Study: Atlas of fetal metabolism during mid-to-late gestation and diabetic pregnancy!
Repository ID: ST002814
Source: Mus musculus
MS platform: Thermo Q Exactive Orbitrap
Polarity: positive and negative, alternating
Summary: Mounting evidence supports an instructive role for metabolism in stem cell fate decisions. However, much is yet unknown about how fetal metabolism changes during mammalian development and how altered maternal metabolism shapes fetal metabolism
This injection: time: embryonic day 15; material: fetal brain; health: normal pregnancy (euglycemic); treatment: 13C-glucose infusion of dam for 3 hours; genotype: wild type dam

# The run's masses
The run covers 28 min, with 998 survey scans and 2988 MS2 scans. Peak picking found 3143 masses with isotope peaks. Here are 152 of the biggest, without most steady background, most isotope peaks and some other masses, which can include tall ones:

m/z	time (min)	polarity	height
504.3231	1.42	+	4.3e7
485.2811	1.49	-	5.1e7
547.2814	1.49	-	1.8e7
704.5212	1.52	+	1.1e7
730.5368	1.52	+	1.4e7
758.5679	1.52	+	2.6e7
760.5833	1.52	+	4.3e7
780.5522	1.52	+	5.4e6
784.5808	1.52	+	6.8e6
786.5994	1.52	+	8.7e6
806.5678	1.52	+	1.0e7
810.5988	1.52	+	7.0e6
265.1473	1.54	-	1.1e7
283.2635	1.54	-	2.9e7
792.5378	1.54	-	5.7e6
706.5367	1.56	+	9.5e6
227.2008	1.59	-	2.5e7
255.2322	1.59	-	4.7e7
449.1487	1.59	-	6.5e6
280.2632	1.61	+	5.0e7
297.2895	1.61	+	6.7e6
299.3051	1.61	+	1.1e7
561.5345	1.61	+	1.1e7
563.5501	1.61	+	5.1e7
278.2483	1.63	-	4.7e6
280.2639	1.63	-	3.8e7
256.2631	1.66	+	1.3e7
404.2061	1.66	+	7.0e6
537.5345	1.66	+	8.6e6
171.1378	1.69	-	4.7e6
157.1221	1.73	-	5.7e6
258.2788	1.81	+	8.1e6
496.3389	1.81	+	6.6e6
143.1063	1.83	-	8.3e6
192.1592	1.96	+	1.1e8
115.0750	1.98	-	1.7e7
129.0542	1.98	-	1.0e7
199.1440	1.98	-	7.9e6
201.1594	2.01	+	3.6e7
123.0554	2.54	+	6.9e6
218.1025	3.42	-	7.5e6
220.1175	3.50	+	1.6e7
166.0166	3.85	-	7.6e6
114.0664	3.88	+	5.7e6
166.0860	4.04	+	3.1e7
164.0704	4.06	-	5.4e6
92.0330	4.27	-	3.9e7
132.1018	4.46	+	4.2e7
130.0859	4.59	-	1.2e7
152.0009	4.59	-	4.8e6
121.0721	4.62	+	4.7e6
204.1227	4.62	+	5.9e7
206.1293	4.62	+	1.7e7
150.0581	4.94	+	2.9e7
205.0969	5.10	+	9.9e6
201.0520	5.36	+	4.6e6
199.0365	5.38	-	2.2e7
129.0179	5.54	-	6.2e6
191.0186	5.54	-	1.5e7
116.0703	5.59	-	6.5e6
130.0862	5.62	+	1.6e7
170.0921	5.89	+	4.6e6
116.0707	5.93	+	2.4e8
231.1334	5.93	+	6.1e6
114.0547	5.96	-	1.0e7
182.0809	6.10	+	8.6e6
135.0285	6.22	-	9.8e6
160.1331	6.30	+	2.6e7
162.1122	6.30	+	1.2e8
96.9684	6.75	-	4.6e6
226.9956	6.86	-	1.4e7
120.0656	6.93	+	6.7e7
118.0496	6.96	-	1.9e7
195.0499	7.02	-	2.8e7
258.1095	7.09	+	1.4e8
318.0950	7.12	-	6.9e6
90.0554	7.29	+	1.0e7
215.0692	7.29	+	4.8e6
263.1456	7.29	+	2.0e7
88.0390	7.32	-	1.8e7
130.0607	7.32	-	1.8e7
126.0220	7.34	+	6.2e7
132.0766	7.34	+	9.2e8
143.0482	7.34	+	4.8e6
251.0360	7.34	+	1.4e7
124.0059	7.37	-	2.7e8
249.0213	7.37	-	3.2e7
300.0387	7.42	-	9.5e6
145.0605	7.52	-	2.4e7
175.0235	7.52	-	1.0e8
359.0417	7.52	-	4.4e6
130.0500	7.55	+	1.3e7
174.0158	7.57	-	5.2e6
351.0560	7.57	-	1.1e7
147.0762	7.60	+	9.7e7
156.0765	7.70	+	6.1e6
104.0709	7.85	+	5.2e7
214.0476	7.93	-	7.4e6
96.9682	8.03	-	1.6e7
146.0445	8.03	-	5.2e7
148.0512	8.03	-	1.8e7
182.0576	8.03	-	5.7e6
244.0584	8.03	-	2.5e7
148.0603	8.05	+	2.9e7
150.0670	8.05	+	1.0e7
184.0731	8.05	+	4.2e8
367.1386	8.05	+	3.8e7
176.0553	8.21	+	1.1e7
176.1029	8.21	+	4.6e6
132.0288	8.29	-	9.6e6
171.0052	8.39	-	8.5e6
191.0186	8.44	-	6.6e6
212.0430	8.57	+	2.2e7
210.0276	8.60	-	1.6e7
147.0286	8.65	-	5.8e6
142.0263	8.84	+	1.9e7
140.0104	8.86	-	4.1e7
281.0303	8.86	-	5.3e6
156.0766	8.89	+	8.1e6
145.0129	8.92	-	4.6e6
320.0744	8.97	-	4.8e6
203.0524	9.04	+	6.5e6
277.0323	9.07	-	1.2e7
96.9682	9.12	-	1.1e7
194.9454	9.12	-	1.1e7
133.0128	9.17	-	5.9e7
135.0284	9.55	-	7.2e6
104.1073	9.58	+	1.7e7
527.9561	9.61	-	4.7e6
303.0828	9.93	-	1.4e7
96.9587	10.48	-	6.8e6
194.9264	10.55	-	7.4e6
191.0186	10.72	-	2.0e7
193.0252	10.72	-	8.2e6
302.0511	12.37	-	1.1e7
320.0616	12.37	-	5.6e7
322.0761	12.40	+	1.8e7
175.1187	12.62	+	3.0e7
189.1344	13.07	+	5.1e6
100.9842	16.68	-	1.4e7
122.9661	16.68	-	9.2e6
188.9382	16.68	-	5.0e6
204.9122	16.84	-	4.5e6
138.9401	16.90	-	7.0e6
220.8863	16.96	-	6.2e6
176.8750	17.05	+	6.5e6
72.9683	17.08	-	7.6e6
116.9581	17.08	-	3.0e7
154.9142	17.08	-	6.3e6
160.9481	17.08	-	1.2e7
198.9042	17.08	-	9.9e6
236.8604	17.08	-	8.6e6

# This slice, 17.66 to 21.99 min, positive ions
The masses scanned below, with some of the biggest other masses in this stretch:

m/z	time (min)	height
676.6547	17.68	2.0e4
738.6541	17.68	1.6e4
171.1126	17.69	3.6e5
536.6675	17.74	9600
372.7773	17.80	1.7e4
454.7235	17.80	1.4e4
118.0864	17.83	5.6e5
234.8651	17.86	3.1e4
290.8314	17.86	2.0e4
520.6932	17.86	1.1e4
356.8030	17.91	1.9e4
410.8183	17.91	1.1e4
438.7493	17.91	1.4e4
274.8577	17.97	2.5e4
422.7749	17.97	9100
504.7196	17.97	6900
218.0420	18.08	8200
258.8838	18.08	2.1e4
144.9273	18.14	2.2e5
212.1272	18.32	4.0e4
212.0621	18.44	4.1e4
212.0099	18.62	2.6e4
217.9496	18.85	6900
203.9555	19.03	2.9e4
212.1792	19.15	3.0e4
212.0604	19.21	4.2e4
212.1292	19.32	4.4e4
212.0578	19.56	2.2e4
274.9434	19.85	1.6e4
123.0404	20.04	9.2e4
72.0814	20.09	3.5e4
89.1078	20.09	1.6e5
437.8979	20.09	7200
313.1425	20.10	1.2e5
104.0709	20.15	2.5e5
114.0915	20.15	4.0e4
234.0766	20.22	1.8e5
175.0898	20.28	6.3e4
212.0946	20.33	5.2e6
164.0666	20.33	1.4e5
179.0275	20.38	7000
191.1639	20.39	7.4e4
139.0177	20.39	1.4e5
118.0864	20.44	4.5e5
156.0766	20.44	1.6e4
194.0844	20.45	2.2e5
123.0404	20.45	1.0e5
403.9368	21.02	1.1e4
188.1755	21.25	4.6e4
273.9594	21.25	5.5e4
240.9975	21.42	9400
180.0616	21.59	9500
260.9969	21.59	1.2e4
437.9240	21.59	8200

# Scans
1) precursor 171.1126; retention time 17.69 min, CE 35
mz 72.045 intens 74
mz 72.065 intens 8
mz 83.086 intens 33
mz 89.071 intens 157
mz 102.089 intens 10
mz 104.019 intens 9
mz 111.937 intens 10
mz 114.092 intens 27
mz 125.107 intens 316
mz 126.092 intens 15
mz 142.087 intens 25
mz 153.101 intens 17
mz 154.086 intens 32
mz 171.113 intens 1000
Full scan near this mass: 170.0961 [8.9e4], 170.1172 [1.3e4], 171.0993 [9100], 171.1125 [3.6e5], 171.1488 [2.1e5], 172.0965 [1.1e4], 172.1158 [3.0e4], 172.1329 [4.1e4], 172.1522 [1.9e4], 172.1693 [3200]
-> Ion formula C8H15N2O2+; adduct and structure open. Estimated probability 0.99.
Peak formulas, by exact mass: 72.045: C3H6NO+ (loss of C5H9NO); 83.086: C6H11+ (loss of C2H4N2O2); 89.071: C3H9N2O+ (loss of C5H6O); 114.092: C6H12NO+ (loss of C2H3NO); 125.107: C7H13N2+ (loss of CH2O2); 126.092: C7H12NO+ (loss of CH3NO); 142.087: C7H12NO2+ (loss of CH3N); 153.101: C8H13N2O+ (loss of H2O); 154.086: C8H12NO2+ (loss of NH3); 171.113: C8H15N2O2+ (precursor)
Structure candidates for C8H14N2O2 [M+H]+, most likely first: 0.10 1,5-diazecane-2,6-dione, O=C1CCCCNC(=O)CCN1; 0.90 none of these

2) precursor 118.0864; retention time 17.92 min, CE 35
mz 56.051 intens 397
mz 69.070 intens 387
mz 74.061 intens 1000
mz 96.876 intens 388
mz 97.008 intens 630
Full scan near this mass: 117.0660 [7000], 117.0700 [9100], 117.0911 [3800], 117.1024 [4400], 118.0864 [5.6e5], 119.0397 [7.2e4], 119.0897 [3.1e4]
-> Tentative composition C5H12NO2+.

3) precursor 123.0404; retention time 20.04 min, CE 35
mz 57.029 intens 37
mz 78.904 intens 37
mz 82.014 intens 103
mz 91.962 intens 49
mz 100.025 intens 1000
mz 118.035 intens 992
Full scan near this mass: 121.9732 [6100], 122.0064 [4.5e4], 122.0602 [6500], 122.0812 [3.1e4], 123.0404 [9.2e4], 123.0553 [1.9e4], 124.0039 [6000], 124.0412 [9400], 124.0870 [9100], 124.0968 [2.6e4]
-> Probably not a sample metabolite as such: magnesium adduct ion, MgC4H7N2O+. Estimated probability 0.89.

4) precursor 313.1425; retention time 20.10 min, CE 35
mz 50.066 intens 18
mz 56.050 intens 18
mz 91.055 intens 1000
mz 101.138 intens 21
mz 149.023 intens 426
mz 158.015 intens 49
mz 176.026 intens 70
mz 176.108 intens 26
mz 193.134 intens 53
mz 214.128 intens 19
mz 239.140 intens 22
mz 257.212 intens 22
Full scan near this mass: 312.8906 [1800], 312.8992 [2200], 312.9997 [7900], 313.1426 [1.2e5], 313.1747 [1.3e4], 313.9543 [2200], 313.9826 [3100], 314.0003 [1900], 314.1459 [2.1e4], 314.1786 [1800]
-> Likely Benzyl butyl phthalate, CCCCOC(=O)c1ccccc1C(=O)OCc1ccccc1 or a close isomer (C19H20O4, [M+H]+). Estimated probability 0.85. Class: Benzene and substituted derivatives.
Peak formulas, by exact mass: 91.055: C7H7+; 149.023: C8H5O3+

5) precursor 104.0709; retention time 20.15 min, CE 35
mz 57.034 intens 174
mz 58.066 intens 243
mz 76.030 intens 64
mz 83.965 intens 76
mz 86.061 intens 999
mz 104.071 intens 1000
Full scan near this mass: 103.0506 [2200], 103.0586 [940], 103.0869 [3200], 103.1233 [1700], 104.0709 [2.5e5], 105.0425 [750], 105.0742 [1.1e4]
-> [M+H]+ of C4H9NO2; best candidate, uncertain: 3-aminoisobutanoic acid, CC(CN)C(=O)O. Estimated probability 0.62.
Peak formulas, by exact mass: 57.034: C3H5O+ (loss of CH5NO); 58.066: C3H8N+ (loss of CH2O2); 86.061: C4H8NO+ (loss of H2O); 104.071: C4H10NO2+ (precursor)
Structure candidates for C4H9NO2 [M+H]+, most likely first: 0.62 3-aminoisobutanoic acid, CC(CN)C(=O)O; 0.38 none of these

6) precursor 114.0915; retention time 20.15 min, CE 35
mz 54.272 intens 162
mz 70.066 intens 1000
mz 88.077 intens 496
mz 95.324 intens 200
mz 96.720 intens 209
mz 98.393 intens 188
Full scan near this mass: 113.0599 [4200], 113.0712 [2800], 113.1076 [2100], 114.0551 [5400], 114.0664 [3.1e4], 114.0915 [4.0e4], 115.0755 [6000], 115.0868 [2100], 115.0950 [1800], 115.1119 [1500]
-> C6H12NO+; most likely C6H11NO as [M+H]+. No structure assigned. Estimated probability 0.86.
Peak formulas, by exact mass: 70.066: C4H8N+ (loss of C2H4O); 88.077: C4H10NO+ (loss of C2H2)
Structure candidates for C6H13NO2 [M+H-H2O]+, most likely first: 0.16 4-(2-Hydroxyethyl)morpholine, OCCN1CCOCC1; 0.84 none of these

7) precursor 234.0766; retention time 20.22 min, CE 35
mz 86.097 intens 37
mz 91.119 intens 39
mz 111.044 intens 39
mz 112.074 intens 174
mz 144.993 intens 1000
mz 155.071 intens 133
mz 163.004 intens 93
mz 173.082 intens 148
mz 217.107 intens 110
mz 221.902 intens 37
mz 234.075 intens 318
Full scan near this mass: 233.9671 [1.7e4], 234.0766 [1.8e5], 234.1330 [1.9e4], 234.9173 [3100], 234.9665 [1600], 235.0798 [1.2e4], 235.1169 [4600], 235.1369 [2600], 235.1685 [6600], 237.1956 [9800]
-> [M+Na]+ of C7H17NO4S; best candidate, uncertain: C[N+](C)(CCO)CCCS(=O)(=O)[O-]. Estimated probability 0.59. Class: Organic sulfonic acids and derivatives.
Peak formulas, by exact mass: 112.074: C4H11NNaO+; 144.993: C3H6NaO3S+ (loss of C4H11NO); 163.004: C3H8NaO4S+ (loss of C4H9N); 234.075: C7H17NNaO4S+ (precursor)
Structure candidates for C7H17NO4S [M+Na]+, most likely first: 0.59 C[N+](C)(CCO)CCCS(=O)(=O)[O-]; 0.41 none of these

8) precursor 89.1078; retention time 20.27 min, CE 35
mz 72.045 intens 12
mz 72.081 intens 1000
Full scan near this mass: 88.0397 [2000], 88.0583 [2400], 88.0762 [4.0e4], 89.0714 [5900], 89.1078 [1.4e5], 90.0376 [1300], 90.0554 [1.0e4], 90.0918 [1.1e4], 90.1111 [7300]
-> Likely Putrescine, NCCCCN (C4H12N2, [M+H]+). Estimated probability 0.90. Class: Organonitrogen compounds.
Peak formulas, by exact mass: 72.081: C4H10N+ (loss of NH3)
Structure candidates for C4H12N2 [M+H]+, most likely first: 0.90 Putrescine, NCCCCN; 0.10 none of these

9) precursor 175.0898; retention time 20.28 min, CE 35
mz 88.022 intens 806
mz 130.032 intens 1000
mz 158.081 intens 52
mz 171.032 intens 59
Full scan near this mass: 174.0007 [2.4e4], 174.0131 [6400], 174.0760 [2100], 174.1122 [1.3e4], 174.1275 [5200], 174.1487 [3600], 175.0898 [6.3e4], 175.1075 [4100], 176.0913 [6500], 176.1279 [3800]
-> C7H15N2OS+; most likely C7H14N2OS as [M+H]+. No structure assigned. This scan alone may not settle the call. Estimated probability 0.84.
Peak formulas, by exact mass: 88.022: C3H6NS+ (loss of C4H9NO); 130.032: C5H8NOS+ (loss of C2H7N)
Structure candidates for C7H14N2OS [M+H]+, most likely first: 0.27 N,N-dimethylmorpholine-4-carbothioamide, CN(C)C(=S)N1CCOCC1; 0.05 1,1,3-trimethyl-3-(2-oxopropyl)thiourea, CC(=O)CN(C)C(=S)N(C)C; 0.68 none of these

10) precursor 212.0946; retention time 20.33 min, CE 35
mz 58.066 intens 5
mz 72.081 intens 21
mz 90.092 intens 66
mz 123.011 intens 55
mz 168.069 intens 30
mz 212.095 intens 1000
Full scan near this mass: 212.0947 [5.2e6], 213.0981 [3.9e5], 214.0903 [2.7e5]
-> Ion formula C7H18NO4S+; adduct and structure open. Estimated probability 1.00. Class: Organic sulfonic acids and derivatives.
Peak formulas, by exact mass: 58.066: C3H8N+; 72.081: C4H10N+; 90.092: C4H12NO+; 123.011: C3H7O3S+ (loss of C4H11NO); 168.069: C5H14NO3S+ (loss of C2H4O); 212.095: C7H18NO4S+ (precursor)

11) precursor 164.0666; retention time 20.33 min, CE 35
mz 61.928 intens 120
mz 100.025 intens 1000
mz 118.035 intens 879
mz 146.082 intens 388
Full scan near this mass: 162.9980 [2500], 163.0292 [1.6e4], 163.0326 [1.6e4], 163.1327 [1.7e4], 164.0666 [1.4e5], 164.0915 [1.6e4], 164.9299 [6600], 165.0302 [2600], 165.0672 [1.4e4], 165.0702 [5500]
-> Probably not a sample metabolite as such: magnesium adduct ion, MgC6H10N3O+. Estimated probability 0.65.

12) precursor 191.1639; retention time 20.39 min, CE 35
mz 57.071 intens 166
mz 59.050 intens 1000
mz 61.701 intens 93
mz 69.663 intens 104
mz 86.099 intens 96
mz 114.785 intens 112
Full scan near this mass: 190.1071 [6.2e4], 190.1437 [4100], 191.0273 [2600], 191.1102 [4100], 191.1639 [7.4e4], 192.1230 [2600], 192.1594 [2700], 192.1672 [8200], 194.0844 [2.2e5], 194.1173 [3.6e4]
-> C10H23O3+; most likely C10H22O3 as [M+H]+. No structure assigned. Estimated probability 0.97. Class: Organooxygen compounds.
Peak formulas, by exact mass: 57.071: C4H9+; 59.050: C3H7O+

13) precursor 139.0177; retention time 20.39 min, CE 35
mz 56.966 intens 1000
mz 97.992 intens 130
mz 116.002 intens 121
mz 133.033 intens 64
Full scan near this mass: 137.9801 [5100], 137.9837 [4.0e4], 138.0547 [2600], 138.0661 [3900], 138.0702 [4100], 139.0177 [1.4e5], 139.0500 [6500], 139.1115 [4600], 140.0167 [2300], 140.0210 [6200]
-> Probably not a sample metabolite as such: calcium adduct ion, CaC4H7N2O+. This scan alone may not settle the call. Estimated probability 0.90.

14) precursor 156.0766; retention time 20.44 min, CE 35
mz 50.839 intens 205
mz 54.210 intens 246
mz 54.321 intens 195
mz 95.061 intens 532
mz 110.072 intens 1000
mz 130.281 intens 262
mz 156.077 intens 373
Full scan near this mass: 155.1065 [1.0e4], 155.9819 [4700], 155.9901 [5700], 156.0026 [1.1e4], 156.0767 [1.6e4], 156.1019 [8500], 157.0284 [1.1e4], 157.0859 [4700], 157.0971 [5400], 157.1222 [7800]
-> Likely histidine, NC(Cc1c[nH]cn1)C(=O)O or a close isomer (C6H9N3O2, [M+H]+). Estimated probability 0.77. The spectrum may be mixed.
Peak formulas, by exact mass: 95.061: C5H7N2+ (loss of CH3NO2); 110.072: C5H8N3+ (loss of CH2O2); 156.077: C6H10N3O2+ (precursor)
Structure candidates for C6H9N3O2 [M+H]+, most likely first: 0.37 histidine, NC(Cc1c[nH]cn1)C(=O)O; 0.03 NC(Cc1cn2n1C2)C(=O)O; 0.03 2-amino-3-(4H-pyrazol-3-yl)propanoic acid, NC(CC1=NN=CC1)C(=O)O; 0.57 none of these

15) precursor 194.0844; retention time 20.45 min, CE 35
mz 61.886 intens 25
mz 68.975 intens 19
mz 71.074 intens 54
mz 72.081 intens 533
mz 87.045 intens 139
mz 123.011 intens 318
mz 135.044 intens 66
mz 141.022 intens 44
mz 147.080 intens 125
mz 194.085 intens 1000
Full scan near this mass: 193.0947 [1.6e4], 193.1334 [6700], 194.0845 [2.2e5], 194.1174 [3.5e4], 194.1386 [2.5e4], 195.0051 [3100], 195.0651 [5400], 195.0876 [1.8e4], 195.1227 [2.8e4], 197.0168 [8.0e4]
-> C7H16NO3S+; most likely C7H17NO4S as [M+H-H2O]+. No structure assigned. This scan alone may not settle the call. Estimated probability 0.71.
Peak formulas, by exact mass: 72.081: C4H10N+; 87.045: C4H7O2+; 123.011: C3H7O3S+ (loss of C4H9N); 194.085: C7H16NO3S+ (precursor)
Structure candidates for C7H17NO4S [M+H-H2O]+, most likely first: 0.32 3-[2-hydroxypropyl(methyl)amino]propane-1-sulfonic acid, CC(O)CN(C)CCCS(=O)(=O)O; 0.68 none of these

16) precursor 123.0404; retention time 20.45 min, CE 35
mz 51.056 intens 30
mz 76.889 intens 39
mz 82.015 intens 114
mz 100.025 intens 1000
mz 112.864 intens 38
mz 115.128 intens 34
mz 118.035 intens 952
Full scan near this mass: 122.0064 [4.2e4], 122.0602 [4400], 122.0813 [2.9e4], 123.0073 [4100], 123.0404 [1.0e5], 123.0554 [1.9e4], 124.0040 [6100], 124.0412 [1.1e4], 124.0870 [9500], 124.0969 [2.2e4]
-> Probably not a sample metabolite as such: magnesium adduct ion, MgC4H7N2O+. Estimated probability 0.89.

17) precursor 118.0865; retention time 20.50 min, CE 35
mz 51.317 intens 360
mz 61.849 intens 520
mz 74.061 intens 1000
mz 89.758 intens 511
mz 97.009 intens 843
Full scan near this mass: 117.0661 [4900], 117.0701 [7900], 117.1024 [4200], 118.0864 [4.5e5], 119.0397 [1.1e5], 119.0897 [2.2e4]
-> Ion formula C5H12NO2+; adduct and structure open. This scan alone may not settle the call. Some main peaks are unassigned, so the spectrum may be mixed.

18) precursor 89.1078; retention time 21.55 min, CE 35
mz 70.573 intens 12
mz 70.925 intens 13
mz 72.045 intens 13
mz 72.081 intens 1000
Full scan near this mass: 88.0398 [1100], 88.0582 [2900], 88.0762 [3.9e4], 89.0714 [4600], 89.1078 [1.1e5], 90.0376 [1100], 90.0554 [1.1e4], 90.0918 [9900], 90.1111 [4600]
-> Likely Putrescine, NCCCCN (C4H12N2, [M+H]+). Estimated probability 0.90.
Peak formulas, by exact mass: 72.081: C4H10N+ (loss of NH3)
Structure candidates for C4H12N2 [M+H]+, most likely first: 0.90 Putrescine, NCCCCN; 0.10 none of these

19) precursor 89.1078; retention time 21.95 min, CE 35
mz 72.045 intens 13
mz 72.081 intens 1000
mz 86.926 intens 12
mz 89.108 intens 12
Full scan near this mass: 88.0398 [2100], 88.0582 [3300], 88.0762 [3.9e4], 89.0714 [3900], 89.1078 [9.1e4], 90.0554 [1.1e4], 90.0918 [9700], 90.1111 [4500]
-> Likely Putrescine, NCCCCN (C4H12N2, [M+H]+). This scan alone may not settle the call. Estimated probability 0.83.
Peak formulas, by exact mass: 72.081: C4H10N+ (loss of NH3); 89.108: C4H13N2+ (precursor)
Structure candidates for C4H12N2 [M+H]+, most likely first: 0.83 Putrescine, NCCCCN; 0.17 none of these

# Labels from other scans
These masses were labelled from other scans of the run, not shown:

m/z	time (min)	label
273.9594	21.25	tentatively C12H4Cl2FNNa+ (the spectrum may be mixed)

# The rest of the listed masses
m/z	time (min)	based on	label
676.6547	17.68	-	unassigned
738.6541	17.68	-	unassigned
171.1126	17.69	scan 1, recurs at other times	C8H15N2O2+ (perhaps background, or a peak's tail)
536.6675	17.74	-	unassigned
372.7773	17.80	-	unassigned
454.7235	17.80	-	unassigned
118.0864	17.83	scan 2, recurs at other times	tentatively C5H12NO2+ (perhaps background, or a peak's tail)
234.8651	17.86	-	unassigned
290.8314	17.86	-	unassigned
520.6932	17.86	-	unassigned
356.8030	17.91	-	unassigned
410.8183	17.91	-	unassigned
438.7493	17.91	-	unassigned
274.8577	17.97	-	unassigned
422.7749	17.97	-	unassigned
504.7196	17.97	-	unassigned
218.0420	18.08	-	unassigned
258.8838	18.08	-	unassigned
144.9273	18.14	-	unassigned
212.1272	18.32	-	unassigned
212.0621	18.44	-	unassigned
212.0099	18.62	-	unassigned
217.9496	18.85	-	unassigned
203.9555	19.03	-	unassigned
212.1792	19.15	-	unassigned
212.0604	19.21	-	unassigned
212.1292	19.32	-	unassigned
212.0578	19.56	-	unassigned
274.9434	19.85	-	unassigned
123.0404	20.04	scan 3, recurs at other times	probably a magnesium adduct ion (perhaps background, or a peak's tail)
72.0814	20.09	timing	probably [M+H-NH3]+ of the molecule that gives 89.1078 (likely Putrescine)
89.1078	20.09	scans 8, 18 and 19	likely Putrescine, C4H12N2 [M+H]+
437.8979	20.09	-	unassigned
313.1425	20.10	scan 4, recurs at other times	likely Benzyl butyl phthalate or an isomer, C19H20O4 [M+H]+, usually a lab contaminant (perhaps background, or a peak's tail)
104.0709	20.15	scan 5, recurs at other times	tentatively 3-aminoisobutanoic acid, C4H9NO2 [M+H]+ (perhaps background, or a peak's tail)
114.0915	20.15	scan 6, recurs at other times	probably C6H11NO [M+H]+ (perhaps background, or a peak's tail)
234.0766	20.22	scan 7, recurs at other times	tentatively C[N+](C)(CCO)CCCS(=O)(=O)[O-], C7H17NO4S [M+Na]+, usually a lab contaminant (perhaps background, or a peak's tail)
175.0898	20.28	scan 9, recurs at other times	probably C7H14N2OS [M+H]+ (perhaps background, or a peak's tail)
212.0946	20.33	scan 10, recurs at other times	C7H18NO4S+ (perhaps background, or a peak's tail)
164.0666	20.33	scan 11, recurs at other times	probably a magnesium adduct ion (perhaps background, or a peak's tail)
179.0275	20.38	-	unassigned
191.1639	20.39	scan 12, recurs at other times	probably C10H22O3 [M+H]+ (perhaps background, or a peak's tail)
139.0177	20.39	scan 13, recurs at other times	probably a calcium adduct ion (perhaps background, or a peak's tail)
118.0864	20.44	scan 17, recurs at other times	probably C5H12NO2+ (the spectrum may be mixed) (perhaps background, or a peak's tail)
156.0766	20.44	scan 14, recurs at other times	likely histidine or an isomer, C6H9N3O2 [M+H]+ (the spectrum may be mixed) (perhaps background, or a peak's tail)
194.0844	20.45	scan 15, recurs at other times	probably C7H17NO4S [M+H-H2O]+ (perhaps background, or a peak's tail)
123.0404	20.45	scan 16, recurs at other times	probably a magnesium adduct ion (perhaps background, or a peak's tail)
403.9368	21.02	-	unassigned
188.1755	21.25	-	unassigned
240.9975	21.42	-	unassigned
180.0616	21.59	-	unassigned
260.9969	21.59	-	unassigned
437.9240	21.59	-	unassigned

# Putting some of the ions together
- At 20.09 min, 2 masses probably come from one molecule, likely Putrescine (C4H12N2): 89.1078 [M+H]+ and 72.0814 [M+H-NH3]+.